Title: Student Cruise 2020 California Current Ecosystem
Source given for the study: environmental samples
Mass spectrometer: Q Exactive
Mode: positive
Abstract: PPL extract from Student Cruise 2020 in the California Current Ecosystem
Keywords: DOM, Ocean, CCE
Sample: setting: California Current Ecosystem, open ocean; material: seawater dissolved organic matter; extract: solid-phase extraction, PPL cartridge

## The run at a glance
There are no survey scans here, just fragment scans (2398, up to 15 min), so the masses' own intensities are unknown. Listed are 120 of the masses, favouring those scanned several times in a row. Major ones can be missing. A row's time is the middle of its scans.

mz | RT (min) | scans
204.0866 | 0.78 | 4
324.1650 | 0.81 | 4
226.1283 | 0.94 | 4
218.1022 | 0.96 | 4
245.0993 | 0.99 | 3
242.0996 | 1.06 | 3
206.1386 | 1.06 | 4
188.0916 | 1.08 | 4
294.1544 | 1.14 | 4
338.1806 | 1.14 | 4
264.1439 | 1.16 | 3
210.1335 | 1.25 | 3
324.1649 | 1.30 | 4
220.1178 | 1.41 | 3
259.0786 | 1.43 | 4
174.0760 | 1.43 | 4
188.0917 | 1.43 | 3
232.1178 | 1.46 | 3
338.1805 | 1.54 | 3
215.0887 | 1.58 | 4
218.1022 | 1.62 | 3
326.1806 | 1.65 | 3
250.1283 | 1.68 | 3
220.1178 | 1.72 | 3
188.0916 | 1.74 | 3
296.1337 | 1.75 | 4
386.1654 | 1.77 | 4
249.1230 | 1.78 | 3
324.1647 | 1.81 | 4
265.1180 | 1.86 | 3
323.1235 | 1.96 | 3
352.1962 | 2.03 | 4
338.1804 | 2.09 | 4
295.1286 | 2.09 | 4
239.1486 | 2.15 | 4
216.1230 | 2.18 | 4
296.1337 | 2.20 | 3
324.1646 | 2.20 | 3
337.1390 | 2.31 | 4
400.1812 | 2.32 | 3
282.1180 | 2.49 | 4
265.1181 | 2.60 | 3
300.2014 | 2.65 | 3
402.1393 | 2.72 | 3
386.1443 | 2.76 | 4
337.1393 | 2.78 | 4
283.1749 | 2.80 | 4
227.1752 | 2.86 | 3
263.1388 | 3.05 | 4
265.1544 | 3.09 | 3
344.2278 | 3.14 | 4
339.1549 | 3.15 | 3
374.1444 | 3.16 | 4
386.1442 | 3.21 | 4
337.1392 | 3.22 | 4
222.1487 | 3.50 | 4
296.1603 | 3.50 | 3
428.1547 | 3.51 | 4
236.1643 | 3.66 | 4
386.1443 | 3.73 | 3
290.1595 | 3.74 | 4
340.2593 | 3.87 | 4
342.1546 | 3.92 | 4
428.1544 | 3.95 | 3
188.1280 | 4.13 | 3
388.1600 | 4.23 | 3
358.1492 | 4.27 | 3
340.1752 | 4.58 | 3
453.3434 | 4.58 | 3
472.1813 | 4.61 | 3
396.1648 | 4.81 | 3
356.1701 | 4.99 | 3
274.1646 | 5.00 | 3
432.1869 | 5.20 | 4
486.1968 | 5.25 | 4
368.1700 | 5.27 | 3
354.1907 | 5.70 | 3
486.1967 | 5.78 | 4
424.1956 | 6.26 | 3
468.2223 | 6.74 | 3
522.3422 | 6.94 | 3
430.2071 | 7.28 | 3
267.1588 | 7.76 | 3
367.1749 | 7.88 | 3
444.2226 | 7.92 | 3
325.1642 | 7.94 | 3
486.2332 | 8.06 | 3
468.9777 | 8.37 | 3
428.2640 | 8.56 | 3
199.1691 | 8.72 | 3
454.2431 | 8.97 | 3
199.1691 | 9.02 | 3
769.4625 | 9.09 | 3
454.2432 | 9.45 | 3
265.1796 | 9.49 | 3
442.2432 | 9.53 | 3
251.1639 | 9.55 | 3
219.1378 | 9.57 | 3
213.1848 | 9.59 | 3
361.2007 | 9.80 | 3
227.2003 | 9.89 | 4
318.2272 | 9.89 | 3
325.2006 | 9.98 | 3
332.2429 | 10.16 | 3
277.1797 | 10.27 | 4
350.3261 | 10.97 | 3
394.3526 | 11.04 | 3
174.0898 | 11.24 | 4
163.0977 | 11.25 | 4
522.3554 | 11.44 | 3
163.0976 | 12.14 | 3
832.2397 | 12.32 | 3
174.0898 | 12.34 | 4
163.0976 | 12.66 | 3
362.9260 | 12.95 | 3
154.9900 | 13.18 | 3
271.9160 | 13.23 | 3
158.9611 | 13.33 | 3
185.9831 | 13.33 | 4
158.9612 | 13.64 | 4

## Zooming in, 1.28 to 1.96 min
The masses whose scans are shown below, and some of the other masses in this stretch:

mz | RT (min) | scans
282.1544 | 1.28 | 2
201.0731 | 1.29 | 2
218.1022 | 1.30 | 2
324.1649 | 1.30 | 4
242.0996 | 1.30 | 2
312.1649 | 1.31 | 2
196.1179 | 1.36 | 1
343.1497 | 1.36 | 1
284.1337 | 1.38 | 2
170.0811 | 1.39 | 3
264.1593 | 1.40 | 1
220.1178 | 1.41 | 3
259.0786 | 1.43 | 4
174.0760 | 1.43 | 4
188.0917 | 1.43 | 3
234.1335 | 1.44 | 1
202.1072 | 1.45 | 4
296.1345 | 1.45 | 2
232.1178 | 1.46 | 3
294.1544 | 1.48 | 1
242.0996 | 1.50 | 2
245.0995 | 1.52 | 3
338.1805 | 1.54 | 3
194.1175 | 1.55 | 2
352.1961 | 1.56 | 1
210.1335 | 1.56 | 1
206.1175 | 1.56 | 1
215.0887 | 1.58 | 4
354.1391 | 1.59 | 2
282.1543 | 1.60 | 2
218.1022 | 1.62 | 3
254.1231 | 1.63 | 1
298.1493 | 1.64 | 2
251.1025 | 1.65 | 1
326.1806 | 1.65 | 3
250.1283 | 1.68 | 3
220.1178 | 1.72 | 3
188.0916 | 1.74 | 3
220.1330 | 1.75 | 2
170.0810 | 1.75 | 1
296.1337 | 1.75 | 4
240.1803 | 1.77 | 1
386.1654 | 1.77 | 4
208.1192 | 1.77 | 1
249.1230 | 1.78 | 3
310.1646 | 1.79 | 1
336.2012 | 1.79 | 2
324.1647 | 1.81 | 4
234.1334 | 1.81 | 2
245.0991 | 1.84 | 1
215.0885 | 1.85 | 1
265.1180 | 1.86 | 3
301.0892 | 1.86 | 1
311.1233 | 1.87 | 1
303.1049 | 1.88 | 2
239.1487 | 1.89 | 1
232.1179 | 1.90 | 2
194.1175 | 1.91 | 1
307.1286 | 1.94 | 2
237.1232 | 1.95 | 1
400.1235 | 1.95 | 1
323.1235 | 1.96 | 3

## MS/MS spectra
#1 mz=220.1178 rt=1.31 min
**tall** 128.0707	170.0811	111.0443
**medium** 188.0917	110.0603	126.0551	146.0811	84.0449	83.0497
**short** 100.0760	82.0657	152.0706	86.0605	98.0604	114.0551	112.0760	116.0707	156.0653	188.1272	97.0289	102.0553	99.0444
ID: Ion C9H18NO5+, likely [M+H]+ of C9H17NO5; structure open. Confidence 0.99. Class: Organooxygen compounds.
Peak assignments:
  82.0657 C5H8N+ (loss of C4H10O5)
  83.0497 C5H7O+ (loss of C4H11NO4)
  84.0449 C4H6NO+ (loss of C5H12O4)
  100.0760 C5H10NO+ (loss of C4H8O4)
  110.0603 C6H8NO+
  111.0443 C6H7O2+
  126.0551 C6H8NO2+
  128.0707 C6H10NO2+ (loss of C3H8O3)
  146.0811 C6H12NO3+ (loss of C3H6O2)
  152.0706 C8H10NO2+
  170.0811 C8H12NO3+
  188.0917 C8H14NO4+ (loss of CH4O)

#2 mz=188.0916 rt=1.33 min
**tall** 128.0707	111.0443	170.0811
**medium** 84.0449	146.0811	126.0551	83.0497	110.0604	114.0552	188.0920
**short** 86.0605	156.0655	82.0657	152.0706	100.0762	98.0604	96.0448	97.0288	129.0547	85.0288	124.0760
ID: Composition C8H14NO4+; not identified further. Possibly formed in the source. Confidence 1.00.
Peak assignments:
  82.0657 C5H8N+ (loss of C3H6O4)
  83.0497 C5H7O+ (loss of C3H7NO3)
  84.0449 C4H6NO+ (loss of C4H8O3)
  86.0605 C4H8NO+ (loss of C4H6O3)
  96.0448 C5H6NO+ (loss of C3H8O3)
  98.0604 C5H8NO+ (loss of C3H6O3)
  100.0762 C5H10NO+ (loss of C3H4O3)
  110.0604 C6H8NO+ (loss of C2H6O3)
  111.0443 C6H7O2+ (loss of C2H7NO2)
  114.0552 C5H8NO2+ (loss of C3H6O2)
  126.0551 C6H8NO2+ (loss of C2H6O2)
  128.0707 C6H10NO2+ (loss of C2H4O2)
  146.0811 C6H12NO3+ (loss of C2H2O)
  152.0706 C8H10NO2+ (loss of 2 H2O)
  156.0655 C7H10NO3+ (loss of CH4O)
  170.0811 C8H12NO3+ (loss of H2O)
  188.0920 C8H14NO4+ precursor

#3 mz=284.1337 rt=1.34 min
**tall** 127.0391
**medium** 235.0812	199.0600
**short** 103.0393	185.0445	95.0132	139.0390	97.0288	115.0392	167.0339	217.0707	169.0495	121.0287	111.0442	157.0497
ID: Ion C10H22NO8+, likely [M+NH4]+ of C10H18O8; structure open. Confidence 0.99.
Peak assignments:
  95.0132 C5H3O2+
  97.0288 C5H5O2+
  103.0393 C4H7O3+ (loss of C6H15NO5)
  115.0392 C5H7O3+
  127.0391 C6H7O3+
  139.0390 C7H7O3+
  167.0339 C8H7O4+
  185.0445 C8H9O5+
  199.0600 C9H11O5+
  235.0812 C9H15O7+
Chance of each structure for C10H18O8 [M+NH4]+:
  COC(=O)C1(OC)CC(O)C(O)C(C(O)CO)O1 (in silico): 0.16
  COC1(C(=O)O)CC(O)CC(C(O)C(O)CO)O1: 0.04
  other: 0.80

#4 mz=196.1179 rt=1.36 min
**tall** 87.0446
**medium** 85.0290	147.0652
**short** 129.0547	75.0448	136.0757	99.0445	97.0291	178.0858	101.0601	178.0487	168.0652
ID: Ion C7H18NO5+, likely [M+NH4]+ of C7H14O5; structure open. Confidence 0.94.
Peak assignments:
  75.0448 C3H7O2+ (loss of C4H11NO3)
  85.0290 C4H5O2+
  87.0446 C4H7O2+
  129.0547 C6H9O3+
  147.0652 C6H11O4+
Chance of each structure for C7H14O5 [M+NH4]+:
  2-(dimethoxymethyl)oxolane-3,4-diol, COC(OC)C1OCC(O)C1O: 0.04
  5-(hydroxymethyl)-2,4-dimethoxyoxolan-3-ol, COC1OC(CO)C(OC)C1O: 0.03
  2-(hydroxymethyl)-4,5-dimethoxyoxolan-3-ol, COC1OC(CO)C(O)C1OC: 0.03
  other: 0.90

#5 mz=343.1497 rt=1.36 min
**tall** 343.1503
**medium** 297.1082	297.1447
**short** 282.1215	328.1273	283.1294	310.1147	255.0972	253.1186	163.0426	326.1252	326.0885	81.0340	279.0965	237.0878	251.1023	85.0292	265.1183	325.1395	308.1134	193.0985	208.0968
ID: Ion C15H23N2O7+, likely [M+H]+ of C15H22N2O7; structure open. Confidence 0.95. Class: Carboxylic acids and derivatives.
Peak assignments:
  81.0340 C5H5O+
  85.0292 C4H5O2+
  193.0985 C10H13N2O2+ (loss of C5H10O5)
  208.0968 C11H14NO3+ (loss of C4H9NO4)
  237.0878 C11H13N2O4+ (loss of C4H10O3)
  253.1186 C12H17N2O4+ (loss of C3H6O3)
  265.1183 C13H17N2O4+ (loss of C2H6O3)
  282.1215 C13H18N2O5+•
  283.1294 C13H19N2O5+ (loss of C2H4O2)
  297.1082 C13H17N2O6+ (loss of C2H6O)
  297.1447 C14H21N2O5+ (loss of CH2O2)
  308.1134 C15H18NO6+ (loss of H2O + NH3)
  325.1395 C15H21N2O6+ (loss of H2O)
  326.1252 C15H20NO7+ (loss of NH3)
  328.1273 C14H20N2O7+•
  343.1503 C15H23N2O7+ precursor

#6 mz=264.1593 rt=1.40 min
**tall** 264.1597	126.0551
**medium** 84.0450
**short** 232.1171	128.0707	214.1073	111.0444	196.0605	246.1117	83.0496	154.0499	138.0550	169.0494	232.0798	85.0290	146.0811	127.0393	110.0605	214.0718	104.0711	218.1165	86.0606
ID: Composition C15H22NO3+; not identified further. Confidence 0.97.
Peak assignments:
  83.0496 C5H7O+ (loss of C10H15NO2)
  84.0450 C4H6NO+ (loss of C11H16O2)
  85.0290 C4H5O2+ (loss of C11H17NO)
  86.0606 C4H8NO+ (loss of C11H14O2)
  104.0711 C4H10NO2+ (loss of C11H12O)
  110.0605 C6H8NO+ (loss of C9H14O2)
  111.0444 C6H7O2+ (loss of C9H15NO)
  126.0551 C6H8NO2+ (loss of C9H14O)
  127.0393 C6H7O3+ (loss of C9H15N)
  128.0707 C6H10NO2+ (loss of C9H12O)
  138.0550 C7H8NO2+ (loss of C8H14O)
  146.0811 C6H12NO3+ (loss of C9H10)
  154.0499 C7H8NO3+ (loss of C8H14)
  264.1597 C15H22NO3+ precursor

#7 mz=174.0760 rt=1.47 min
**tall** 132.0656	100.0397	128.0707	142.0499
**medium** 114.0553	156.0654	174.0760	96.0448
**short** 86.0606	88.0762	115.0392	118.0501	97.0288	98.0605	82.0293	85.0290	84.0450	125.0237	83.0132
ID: Composition C7H12NO4+; not identified further. Confidence 1.00.
Peak assignments:
  86.0606 C4H8NO+ (loss of C3H4O3)
  88.0762 C4H10NO+ (loss of C3H2O3)
  96.0448 C5H6NO+ (loss of C2H6O3)
  97.0288 C5H5O2+ (loss of C2H7NO2)
  100.0397 C4H6NO2+ (loss of C3H6O2)
  114.0553 C5H8NO2+ (loss of C2H4O2)
  115.0392 C5H7O3+ (loss of C2H5NO)
  118.0501 C4H8NO3+ (loss of C3H4O)
  128.0707 C6H10NO2+ (loss of CH2O2)
  132.0656 C5H10NO3+ (loss of C2H2O)
  142.0499 C6H8NO3+ (loss of CH4O)
  156.0654 C7H10NO3+ (loss of H2O)
  174.0760 C7H12NO4+ precursor

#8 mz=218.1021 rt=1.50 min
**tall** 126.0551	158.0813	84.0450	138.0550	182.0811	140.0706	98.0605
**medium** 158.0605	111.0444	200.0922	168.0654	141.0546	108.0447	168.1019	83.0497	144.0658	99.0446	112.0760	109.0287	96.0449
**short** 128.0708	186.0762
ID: Composition C9H16NO5+; not identified further. Confidence 1.00.
Peak assignments:
  83.0497 C5H7O+ (loss of C4H9NO4)
  84.0450 C4H6NO+ (loss of C5H10O4)
  96.0449 C5H6NO+ (loss of C4H10O4)
  98.0605 C5H8NO+ (loss of C4H8O4)
  99.0446 C5H7O2+ (loss of C4H9NO3)
  108.0447 C6H6NO+
  109.0287 C6H5O2+
  111.0444 C6H7O2+ (loss of C3H9NO3)
  112.0760 C6H10NO+ (loss of C3H6O4)
  126.0551 C6H8NO2+ (loss of C3H8O3)
  128.0708 C6H10NO2+ (loss of C3H6O3)
  138.0550 C7H8NO2+
  140.0706 C7H10NO2+ (loss of C2H6O3)
  141.0546 C7H9O3+ (loss of C2H7NO2)
  144.0658 C6H10NO3+ (loss of C3H6O2)
  158.0813 C7H12NO3+ (loss of C2H4O2)
  168.0654 C8H10NO3+
  182.0811 C9H12NO3+ (loss of 2 H2O)
  186.0762 C8H12NO4+ (loss of CH4O)
  200.0922 C9H14NO4+ (loss of H2O)

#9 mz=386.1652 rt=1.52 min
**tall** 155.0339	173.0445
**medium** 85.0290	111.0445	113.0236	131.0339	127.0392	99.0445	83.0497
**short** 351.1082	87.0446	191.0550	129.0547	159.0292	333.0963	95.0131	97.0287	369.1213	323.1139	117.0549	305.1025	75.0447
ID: Ion C14H28NO11+, likely [M+NH4]+ of C14H24O11; structure open. Confidence 0.99.
Peak assignments:
  75.0447 C3H7O2+
  83.0497 C5H7O+
  85.0290 C4H5O2+
  87.0446 C4H7O2+
  95.0131 C5H3O2+
  97.0287 C5H5O2+
  99.0445 C5H7O2+
  111.0445 C6H7O2+
  113.0236 C5H5O3+
  117.0549 C5H9O3+
  127.0392 C6H7O3+
  129.0547 C6H9O3+
  131.0339 C5H7O4+
  155.0339 C7H7O4+
  159.0292 C6H7O5+
  173.0445 C7H9O5+
  191.0550 C7H11O6+ (loss of C7H17NO5)

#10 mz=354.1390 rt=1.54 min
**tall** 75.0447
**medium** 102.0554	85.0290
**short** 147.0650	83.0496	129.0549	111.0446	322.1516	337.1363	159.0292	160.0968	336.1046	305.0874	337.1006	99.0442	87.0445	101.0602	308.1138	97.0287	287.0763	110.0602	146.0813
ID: Composition C13H24NO10+; not identified further. Confidence 0.91.
Peak assignments:
  75.0447 C3H7O2+
  83.0496 C5H7O+
  85.0290 C4H5O2+
  111.0446 C6H7O2+
  129.0549 C6H9O3+
  147.0650 C6H11O4+
  159.0292 C6H7O5+ (loss of C7H17NO5)
  160.0968 C7H14NO3+ (loss of C6H10O7)

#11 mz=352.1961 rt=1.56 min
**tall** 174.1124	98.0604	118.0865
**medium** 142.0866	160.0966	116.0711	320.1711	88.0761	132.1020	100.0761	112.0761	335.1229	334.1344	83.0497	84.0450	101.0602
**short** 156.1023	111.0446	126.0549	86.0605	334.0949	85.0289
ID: Ion C15H30NO8+, likely [M+H]+ of C15H29NO8; structure open. Confidence 0.97.
Peak assignments:
  83.0497 C5H7O+
  84.0450 C4H6NO+
  85.0289 C4H5O2+
  86.0605 C4H8NO+
  88.0761 C4H10NO+
  98.0604 C5H8NO+
  100.0761 C5H10NO+
  101.0602 C5H9O2+
  111.0446 C6H7O2+
  112.0761 C6H10NO+
  116.0711 C5H10NO2+
  118.0865 C5H12NO2+
  126.0549 C6H8NO2+
  132.1020 C6H14NO2+
  142.0866 C7H12NO2+
  156.1023 C8H14NO2+ (loss of C7H16O6)
  160.0966 C7H14NO3+ (loss of C8H16O5)
  174.1124 C8H16NO3+ (loss of C7H14O5)
  320.1711 C14H26NO7+ (loss of CH4O)

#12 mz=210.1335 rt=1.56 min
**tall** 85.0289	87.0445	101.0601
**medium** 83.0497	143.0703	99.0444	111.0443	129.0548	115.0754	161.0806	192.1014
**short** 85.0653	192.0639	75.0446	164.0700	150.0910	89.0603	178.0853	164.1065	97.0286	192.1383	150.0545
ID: Ion C8H20NO5+, likely [M+NH4]+ of C8H16O5; structure open. Confidence 0.99.
Peak assignments:
  75.0446 C3H7O2+ (loss of C5H13NO3)
  83.0497 C5H7O+
  85.0289 C4H5O2+
  85.0653 C5H9O+
  87.0445 C4H7O2+
  89.0603 C4H9O2+ (loss of C4H11NO3)
  99.0444 C5H7O2+
  101.0601 C5H9O2+
  111.0443 C6H7O2+
  115.0754 C6H11O2+
  129.0548 C6H9O3+
  143.0703 C7H11O3+
  161.0806 C7H13O4+

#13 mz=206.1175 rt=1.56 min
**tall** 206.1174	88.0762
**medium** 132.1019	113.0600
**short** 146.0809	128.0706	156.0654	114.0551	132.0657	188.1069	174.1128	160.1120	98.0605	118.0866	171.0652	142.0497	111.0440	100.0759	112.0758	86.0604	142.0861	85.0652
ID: Composition C12H16NO2+; not identified further. Confidence 0.99.
Peak assignments:
  85.0652 C5H9O+ (loss of C7H7NO)
  86.0604 C4H8NO+ (loss of C8H8O)
  88.0762 C4H10NO+ (loss of C8H6O)
  98.0605 C5H8NO+ (loss of C7H8O)
  100.0759 C5H10NO+ (loss of C7H6O)
  111.0440 C6H7O2+ (loss of C6H9N)
  112.0758 C6H10NO+ (loss of C6H6O)
  113.0600 C6H9O2+ (loss of C6H7N)
  114.0551 C5H8NO2+ (loss of C7H8)
  118.0866 C5H12NO2+ (loss of C7H4)
  128.0706 C6H10NO2+ (loss of C6H6)
  142.0861 C7H12NO2+ (loss of C5H4)
  160.1120 C11H14N+ (loss of CH2O2)
  188.1069 C12H14NO+ (loss of H2O)
  206.1174 C12H16NO2+ precursor

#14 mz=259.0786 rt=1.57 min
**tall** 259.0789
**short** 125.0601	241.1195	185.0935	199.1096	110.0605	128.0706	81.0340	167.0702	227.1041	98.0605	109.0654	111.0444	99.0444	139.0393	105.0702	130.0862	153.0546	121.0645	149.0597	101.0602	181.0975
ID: Ion C9H16NaO7+, likely [M+Na]+ of C9H16O7; structure open. Another ion of the same compound would help confirm this. Confidence 0.92.
Peak assignments:
  81.0340 C5H5O+
  99.0444 C5H7O2+ (loss of C4H9NaO5)
  101.0602 C5H9O2+ (loss of C4H7NaO5)
  105.0702 C8H9+
  109.0654 C7H9O+
  111.0444 C6H7O2+
  121.0645 C8H9O+
  125.0601 C7H9O2+
  139.0393 C7H7O3+
  153.0546 C8H9O3+
  167.0702 C9H11O3+
  259.0789 C9H16NaO7+ precursor

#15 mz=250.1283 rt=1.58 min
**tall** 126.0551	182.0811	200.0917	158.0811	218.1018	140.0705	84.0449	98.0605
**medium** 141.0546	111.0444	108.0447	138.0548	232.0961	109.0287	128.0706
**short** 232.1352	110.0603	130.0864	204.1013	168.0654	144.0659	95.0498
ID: Ion C10H20NO6+, likely [M+H]+ of C10H19NO6; structure open. Confidence 1.00.
Peak assignments:
  84.0449 C4H6NO+ (loss of C6H14O5)
  95.0498 C6H7O+
  98.0605 C5H8NO+ (loss of C5H12O5)
  108.0447 C6H6NO+
  109.0287 C6H5O2+
  110.0603 C6H8NO+
  111.0444 C6H7O2+
  126.0551 C6H8NO2+
  128.0706 C6H10NO2+ (loss of C4H10O4)
  130.0864 C6H12NO2+ (loss of C4H8O4)
  138.0548 C7H8NO2+
  140.0705 C7H10NO2+
  141.0546 C7H9O3+
  144.0659 C6H10NO3+ (loss of C4H10O3)
  158.0811 C7H12NO3+ (loss of C3H8O3)
  168.0654 C8H10NO3+
  182.0811 C9H12NO3+
  200.0917 C9H14NO4+

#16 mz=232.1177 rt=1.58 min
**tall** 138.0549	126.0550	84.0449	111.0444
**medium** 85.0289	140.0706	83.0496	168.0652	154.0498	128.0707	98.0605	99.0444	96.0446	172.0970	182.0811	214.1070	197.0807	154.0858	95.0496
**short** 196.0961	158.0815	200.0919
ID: Composition C10H18NO5+; not identified further. Confidence 1.00.
Peak assignments:
  83.0496 C5H7O+ (loss of C5H11NO4)
  84.0449 C4H6NO+ (loss of C6H12O4)
  85.0289 C4H5O2+ (loss of C6H13NO3)
  95.0496 C6H7O+ (loss of C4H11NO4)
  96.0446 C5H6NO+ (loss of C5H12O4)
  98.0605 C5H8NO+ (loss of C5H10O4)
  99.0444 C5H7O2+ (loss of C5H11NO3)
  111.0444 C6H7O2+ (loss of C4H11NO3)
  126.0550 C6H8NO2+ (loss of C4H10O3)
  128.0707 C6H10NO2+ (loss of C4H8O3)
  138.0549 C7H8NO2+
  140.0706 C7H10NO2+ (loss of C3H8O3)
  154.0498 C7H8NO3+
  154.0858 C8H12NO2+ (loss of C2H6O3)
  158.0815 C7H12NO3+ (loss of C3H6O2)
  168.0652 C8H10NO3+
  172.0970 C8H14NO3+ (loss of C2H4O2)
  182.0811 C9H12NO3+
  197.0807 C10H13O4+ (loss of H2O + NH3)
  200.0919 C9H14NO4+ (loss of CH4O)
  214.1070 C10H16NO4+ (loss of H2O)

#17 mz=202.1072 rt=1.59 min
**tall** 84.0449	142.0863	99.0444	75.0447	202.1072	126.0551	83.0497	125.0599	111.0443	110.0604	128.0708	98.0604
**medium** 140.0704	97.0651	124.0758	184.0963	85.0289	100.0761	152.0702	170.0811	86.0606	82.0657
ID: Composition C9H16NO4+; not identified further. Confidence 1.00.
Peak assignments:
  75.0447 C3H7O2+ (loss of C6H9NO2)
  82.0657 C5H8N+ (loss of C4H8O4)
  83.0497 C5H7O+ (loss of C4H9NO3)
  84.0449 C4H6NO+ (loss of C5H10O3)
  85.0289 C4H5O2+ (loss of C5H11NO2)
  86.0606 C4H8NO+ (loss of C5H8O3)
  97.0651 C6H9O+ (loss of C3H7NO3)
  98.0604 C5H8NO+ (loss of C4H8O3)
  99.0444 C5H7O2+ (loss of C4H9NO2)
  100.0761 C5H10NO+ (loss of C4H6O3)
  110.0604 C6H8NO+ (loss of C3H8O3)
  111.0443 C6H7O2+ (loss of C3H9NO2)
  124.0758 C7H10NO+ (loss of C2H6O3)
  125.0599 C7H9O2+ (loss of C2H7NO2)
  126.0551 C6H8NO2+ (loss of C3H8O2)
  128.0708 C6H10NO2+ (loss of C3H6O2)
  140.0704 C7H10NO2+ (loss of C2H6O2)
  142.0863 C7H12NO2+ (loss of C2H4O2)
  152.0702 C8H10NO2+
  170.0811 C8H12NO3+ (loss of CH4O)
  202.1072 C9H16NO4+ precursor

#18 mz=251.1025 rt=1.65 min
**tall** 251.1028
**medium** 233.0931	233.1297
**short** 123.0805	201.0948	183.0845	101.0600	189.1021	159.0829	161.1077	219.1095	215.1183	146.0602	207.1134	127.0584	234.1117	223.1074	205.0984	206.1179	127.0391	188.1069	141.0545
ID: Ion C12H15N2O4+, likely [M+H]+ of C12H14N2O4; structure open. Confidence 0.78.
Peak assignments:
  101.0600 C5H9O2+ (loss of C7H6N2O2)
  123.0805 C8H11O+ (loss of C4H4N2O3)
  127.0391 C6H7O3+ (loss of C6H8N2O)
  141.0545 C7H9O3+ (loss of C5H6N2O)
  146.0602 C9H8NO+ (loss of C3H7NO3)
  161.1077 C10H13N2+ (loss of C2H2O4)
  189.1021 C11H13N2O+ (loss of CH2O3)
  205.0984 C11H13N2O2+ (loss of CH2O2)
  207.1134 C11H15N2O2+ (loss of CO2)
  223.1074 C11H15N2O3+ (loss of CO)
  233.0931 C12H13N2O3+ (loss of H2O)
  251.1028 C12H15N2O4+ precursor

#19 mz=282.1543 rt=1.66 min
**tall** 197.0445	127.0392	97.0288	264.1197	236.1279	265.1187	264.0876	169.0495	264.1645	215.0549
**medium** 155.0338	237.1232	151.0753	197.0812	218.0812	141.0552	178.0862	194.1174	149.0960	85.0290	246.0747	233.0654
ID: Best ion formula, uncertain: C11H24NO7+. This scan alone may not settle the call.

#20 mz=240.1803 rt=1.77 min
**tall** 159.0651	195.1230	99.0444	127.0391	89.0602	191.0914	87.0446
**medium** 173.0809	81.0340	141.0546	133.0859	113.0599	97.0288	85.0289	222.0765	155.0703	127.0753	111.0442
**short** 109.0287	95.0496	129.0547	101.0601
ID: Ion C10H26NO5+, likely [M+NH4]+ of C10H22O5; structure open. Confidence 0.90.
Peak assignments:
  81.0340 C5H5O+
  85.0289 C4H5O2+
  87.0446 C4H7O2+
  89.0602 C4H9O2+
  95.0496 C6H7O+
  97.0288 C5H5O2+
  99.0444 C5H7O2+
  101.0601 C5H9O2+
  111.0442 C6H7O2+
  113.0599 C6H9O2+
  127.0753 C7H11O2+
  129.0547 C6H9O3+
  195.1230 C8H19O5+ (loss of C2H7N)

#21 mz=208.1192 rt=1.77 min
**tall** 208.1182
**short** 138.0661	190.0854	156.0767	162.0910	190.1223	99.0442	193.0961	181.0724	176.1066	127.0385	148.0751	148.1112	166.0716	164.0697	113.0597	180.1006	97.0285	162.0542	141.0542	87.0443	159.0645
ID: By mass alone: 87.0443 C4H7O2+.

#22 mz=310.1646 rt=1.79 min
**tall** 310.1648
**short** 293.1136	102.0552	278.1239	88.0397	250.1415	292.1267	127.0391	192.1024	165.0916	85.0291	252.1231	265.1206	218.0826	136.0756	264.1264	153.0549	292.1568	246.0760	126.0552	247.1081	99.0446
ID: Best ion formula, uncertain: C16H24NO5+. Confidence 0.75.
Peak assignments:
  85.0291 C4H5O2+
  88.0397 C3H6NO2+
  99.0446 C5H7O2+
  102.0552 C4H8NO2+
  126.0552 C6H8NO2+ (loss of C10H16O3)
  127.0391 C6H7O3+ (loss of C10H17NO2)
  136.0756 C8H10NO+ (loss of C8H14O4)
  153.0549 C8H9O3+ (loss of C8H15NO2)
  165.0916 C10H13O2+ (loss of C6H11NO3)
  192.1024 C11H14NO2+ (loss of C5H10O3)
  252.1231 C13H18NO4+ (loss of C3H6O)
  310.1648 C16H24NO5+ precursor

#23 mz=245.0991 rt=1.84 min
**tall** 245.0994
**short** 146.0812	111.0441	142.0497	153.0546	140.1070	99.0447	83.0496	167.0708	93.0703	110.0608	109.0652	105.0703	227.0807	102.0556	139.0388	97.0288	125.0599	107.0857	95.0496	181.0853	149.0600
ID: By mass alone: 140.1070 C8H14NO+, 109.0652 C7H9O+, 107.0857 C8H11+, 105.0703 C8H9+, 95.0496 C6H7O+, 93.0703 C7H9+, 83.0496 C5H7O+.

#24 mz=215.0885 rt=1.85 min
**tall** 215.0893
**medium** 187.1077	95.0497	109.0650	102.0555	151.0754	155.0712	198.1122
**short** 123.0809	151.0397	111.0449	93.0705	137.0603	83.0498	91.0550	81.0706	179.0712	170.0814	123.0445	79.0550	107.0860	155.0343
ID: Best ion formula, uncertain: C8H16NaO5+. Confidence 0.76.
Peak assignments:
  79.0550 C6H7+
  81.0706 C6H9+
  83.0498 C5H7O+
  91.0550 C7H7+
  93.0705 C7H9+
  95.0497 C6H7O+
  107.0860 C8H11+
  109.0650 C7H9O+
  111.0449 C6H7O2+
  123.0445 C7H7O2+
  123.0809 C8H11O+
  137.0603 C8H9O2+
  155.0712 C8H11O3+
  215.0893 C8H16NaO5+ precursor

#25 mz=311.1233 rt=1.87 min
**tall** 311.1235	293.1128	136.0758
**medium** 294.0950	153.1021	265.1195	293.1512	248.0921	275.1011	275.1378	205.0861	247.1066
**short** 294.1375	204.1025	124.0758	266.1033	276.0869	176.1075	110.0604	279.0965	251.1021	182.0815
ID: Ion C14H19N2O6+, likely [M+H]+ of C14H18N2O6; structure open. Confidence 0.72.
Peak assignments:
  110.0604 C6H8NO+
  124.0758 C7H10NO+ (loss of C7H9NO5)
  136.0758 C8H10NO+ (loss of C6H9NO5)
  153.1021 C8H13N2O+ (loss of C6H6O5)
  176.1075 C11H14NO+ (loss of C3H5NO5)
  182.0815 C9H12NO3+ (loss of C5H7NO3)
  204.1025 C12H14NO2+ (loss of C2H5NO4)
  205.0861 C12H13O3+ (loss of C2H6N2O3)
  248.0921 C13H14NO4+ (loss of CH5NO2)
  265.1195 C13H17N2O4+ (loss of CH2O2)
  266.1033 C13H16NO5+ (loss of CH3NO)
  276.0869 C14H14NO5+ (loss of H2O + NH3)
  311.1235 C14H19N2O6+ precursor

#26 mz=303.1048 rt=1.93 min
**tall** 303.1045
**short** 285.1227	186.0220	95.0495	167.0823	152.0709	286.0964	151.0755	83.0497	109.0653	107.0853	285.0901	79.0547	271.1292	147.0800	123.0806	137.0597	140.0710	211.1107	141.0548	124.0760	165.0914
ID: Best ion formula, uncertain: C11H20NaO8+. Another ion of the same compound would help confirm this.

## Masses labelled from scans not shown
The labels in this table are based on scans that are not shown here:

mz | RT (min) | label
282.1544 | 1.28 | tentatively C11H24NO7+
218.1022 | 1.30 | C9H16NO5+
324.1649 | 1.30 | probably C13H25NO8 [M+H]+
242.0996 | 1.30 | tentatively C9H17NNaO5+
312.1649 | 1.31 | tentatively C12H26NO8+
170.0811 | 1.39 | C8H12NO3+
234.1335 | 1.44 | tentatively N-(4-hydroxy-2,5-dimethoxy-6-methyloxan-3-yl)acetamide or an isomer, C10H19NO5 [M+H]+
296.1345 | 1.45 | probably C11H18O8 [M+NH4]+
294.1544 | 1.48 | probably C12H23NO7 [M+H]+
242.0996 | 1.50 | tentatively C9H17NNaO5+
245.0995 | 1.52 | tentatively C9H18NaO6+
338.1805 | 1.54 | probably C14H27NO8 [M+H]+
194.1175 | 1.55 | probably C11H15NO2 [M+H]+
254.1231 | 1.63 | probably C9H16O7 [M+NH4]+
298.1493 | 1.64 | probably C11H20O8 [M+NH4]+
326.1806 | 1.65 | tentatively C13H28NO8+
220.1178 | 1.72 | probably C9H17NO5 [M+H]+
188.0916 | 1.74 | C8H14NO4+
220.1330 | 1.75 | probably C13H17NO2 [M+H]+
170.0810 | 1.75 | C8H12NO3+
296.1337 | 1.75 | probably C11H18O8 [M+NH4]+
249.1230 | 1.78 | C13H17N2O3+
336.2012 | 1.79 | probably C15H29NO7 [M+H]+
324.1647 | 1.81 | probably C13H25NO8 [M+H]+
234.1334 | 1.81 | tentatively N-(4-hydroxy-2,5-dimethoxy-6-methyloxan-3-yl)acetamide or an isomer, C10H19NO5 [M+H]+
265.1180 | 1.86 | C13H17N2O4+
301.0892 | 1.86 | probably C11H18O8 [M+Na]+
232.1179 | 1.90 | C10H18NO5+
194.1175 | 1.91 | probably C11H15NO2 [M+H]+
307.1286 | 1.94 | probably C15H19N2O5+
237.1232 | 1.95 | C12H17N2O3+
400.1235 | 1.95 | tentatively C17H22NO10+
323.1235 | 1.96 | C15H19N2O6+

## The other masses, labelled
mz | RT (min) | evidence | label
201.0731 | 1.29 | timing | probably [M+Na]+ of the molecule that gives 196.1179 (C7H14O5)
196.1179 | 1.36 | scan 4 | probably C7H14O5 [M+NH4]+
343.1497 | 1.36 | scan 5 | probably C15H22N2O7 [M+H]+
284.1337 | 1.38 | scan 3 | probably C10H18O8 [M+NH4]+
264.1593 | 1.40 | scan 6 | C15H22NO3+
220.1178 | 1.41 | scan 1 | probably C9H17NO5 [M+H]+
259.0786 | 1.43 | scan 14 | probably C9H16O7 [M+Na]+
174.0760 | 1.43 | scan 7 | C7H12NO4+
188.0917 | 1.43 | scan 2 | C8H14NO4+
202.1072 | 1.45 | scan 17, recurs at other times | C9H16NO4+ (perhaps background, or a peak's tail)
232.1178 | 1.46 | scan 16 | C10H18NO5+
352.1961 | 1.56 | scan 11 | probably C15H29NO8 [M+H]+
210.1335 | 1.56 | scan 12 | probably C8H16O5 [M+NH4]+
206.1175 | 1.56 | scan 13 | C12H16NO2+
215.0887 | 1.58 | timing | probably [M+Na]+ of the molecule that gives 210.1335 (C8H16O5)
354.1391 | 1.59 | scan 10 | C13H24NO10+
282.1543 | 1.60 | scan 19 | tentatively C11H24NO7+
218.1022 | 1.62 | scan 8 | C9H16NO5+
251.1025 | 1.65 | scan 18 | probably C12H14N2O4 [M+H]+
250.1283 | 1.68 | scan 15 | probably C10H19NO6 [M+H]+
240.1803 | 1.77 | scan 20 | probably C10H22O5 [M+NH4]+
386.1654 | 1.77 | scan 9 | probably C14H24O11 [M+NH4]+
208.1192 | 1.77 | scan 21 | unlabelled
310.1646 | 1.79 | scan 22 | tentatively C16H24NO5+
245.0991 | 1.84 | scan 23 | unlabelled
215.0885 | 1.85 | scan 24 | tentatively C8H16NaO5+
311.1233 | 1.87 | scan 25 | probably C14H18N2O6 [M+H]+
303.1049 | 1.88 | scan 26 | tentatively C11H20NaO8+
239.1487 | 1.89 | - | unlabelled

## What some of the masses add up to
- At 1.36 min, 2 masses probably come from one molecule, C7H14O5: 196.1179 [M+NH4]+ and 201.0731 [M+Na]+.
- At 1.56 min, 2 masses probably come from one molecule, C8H16O5: 210.1335 [M+NH4]+ and 215.0887 [M+Na]+.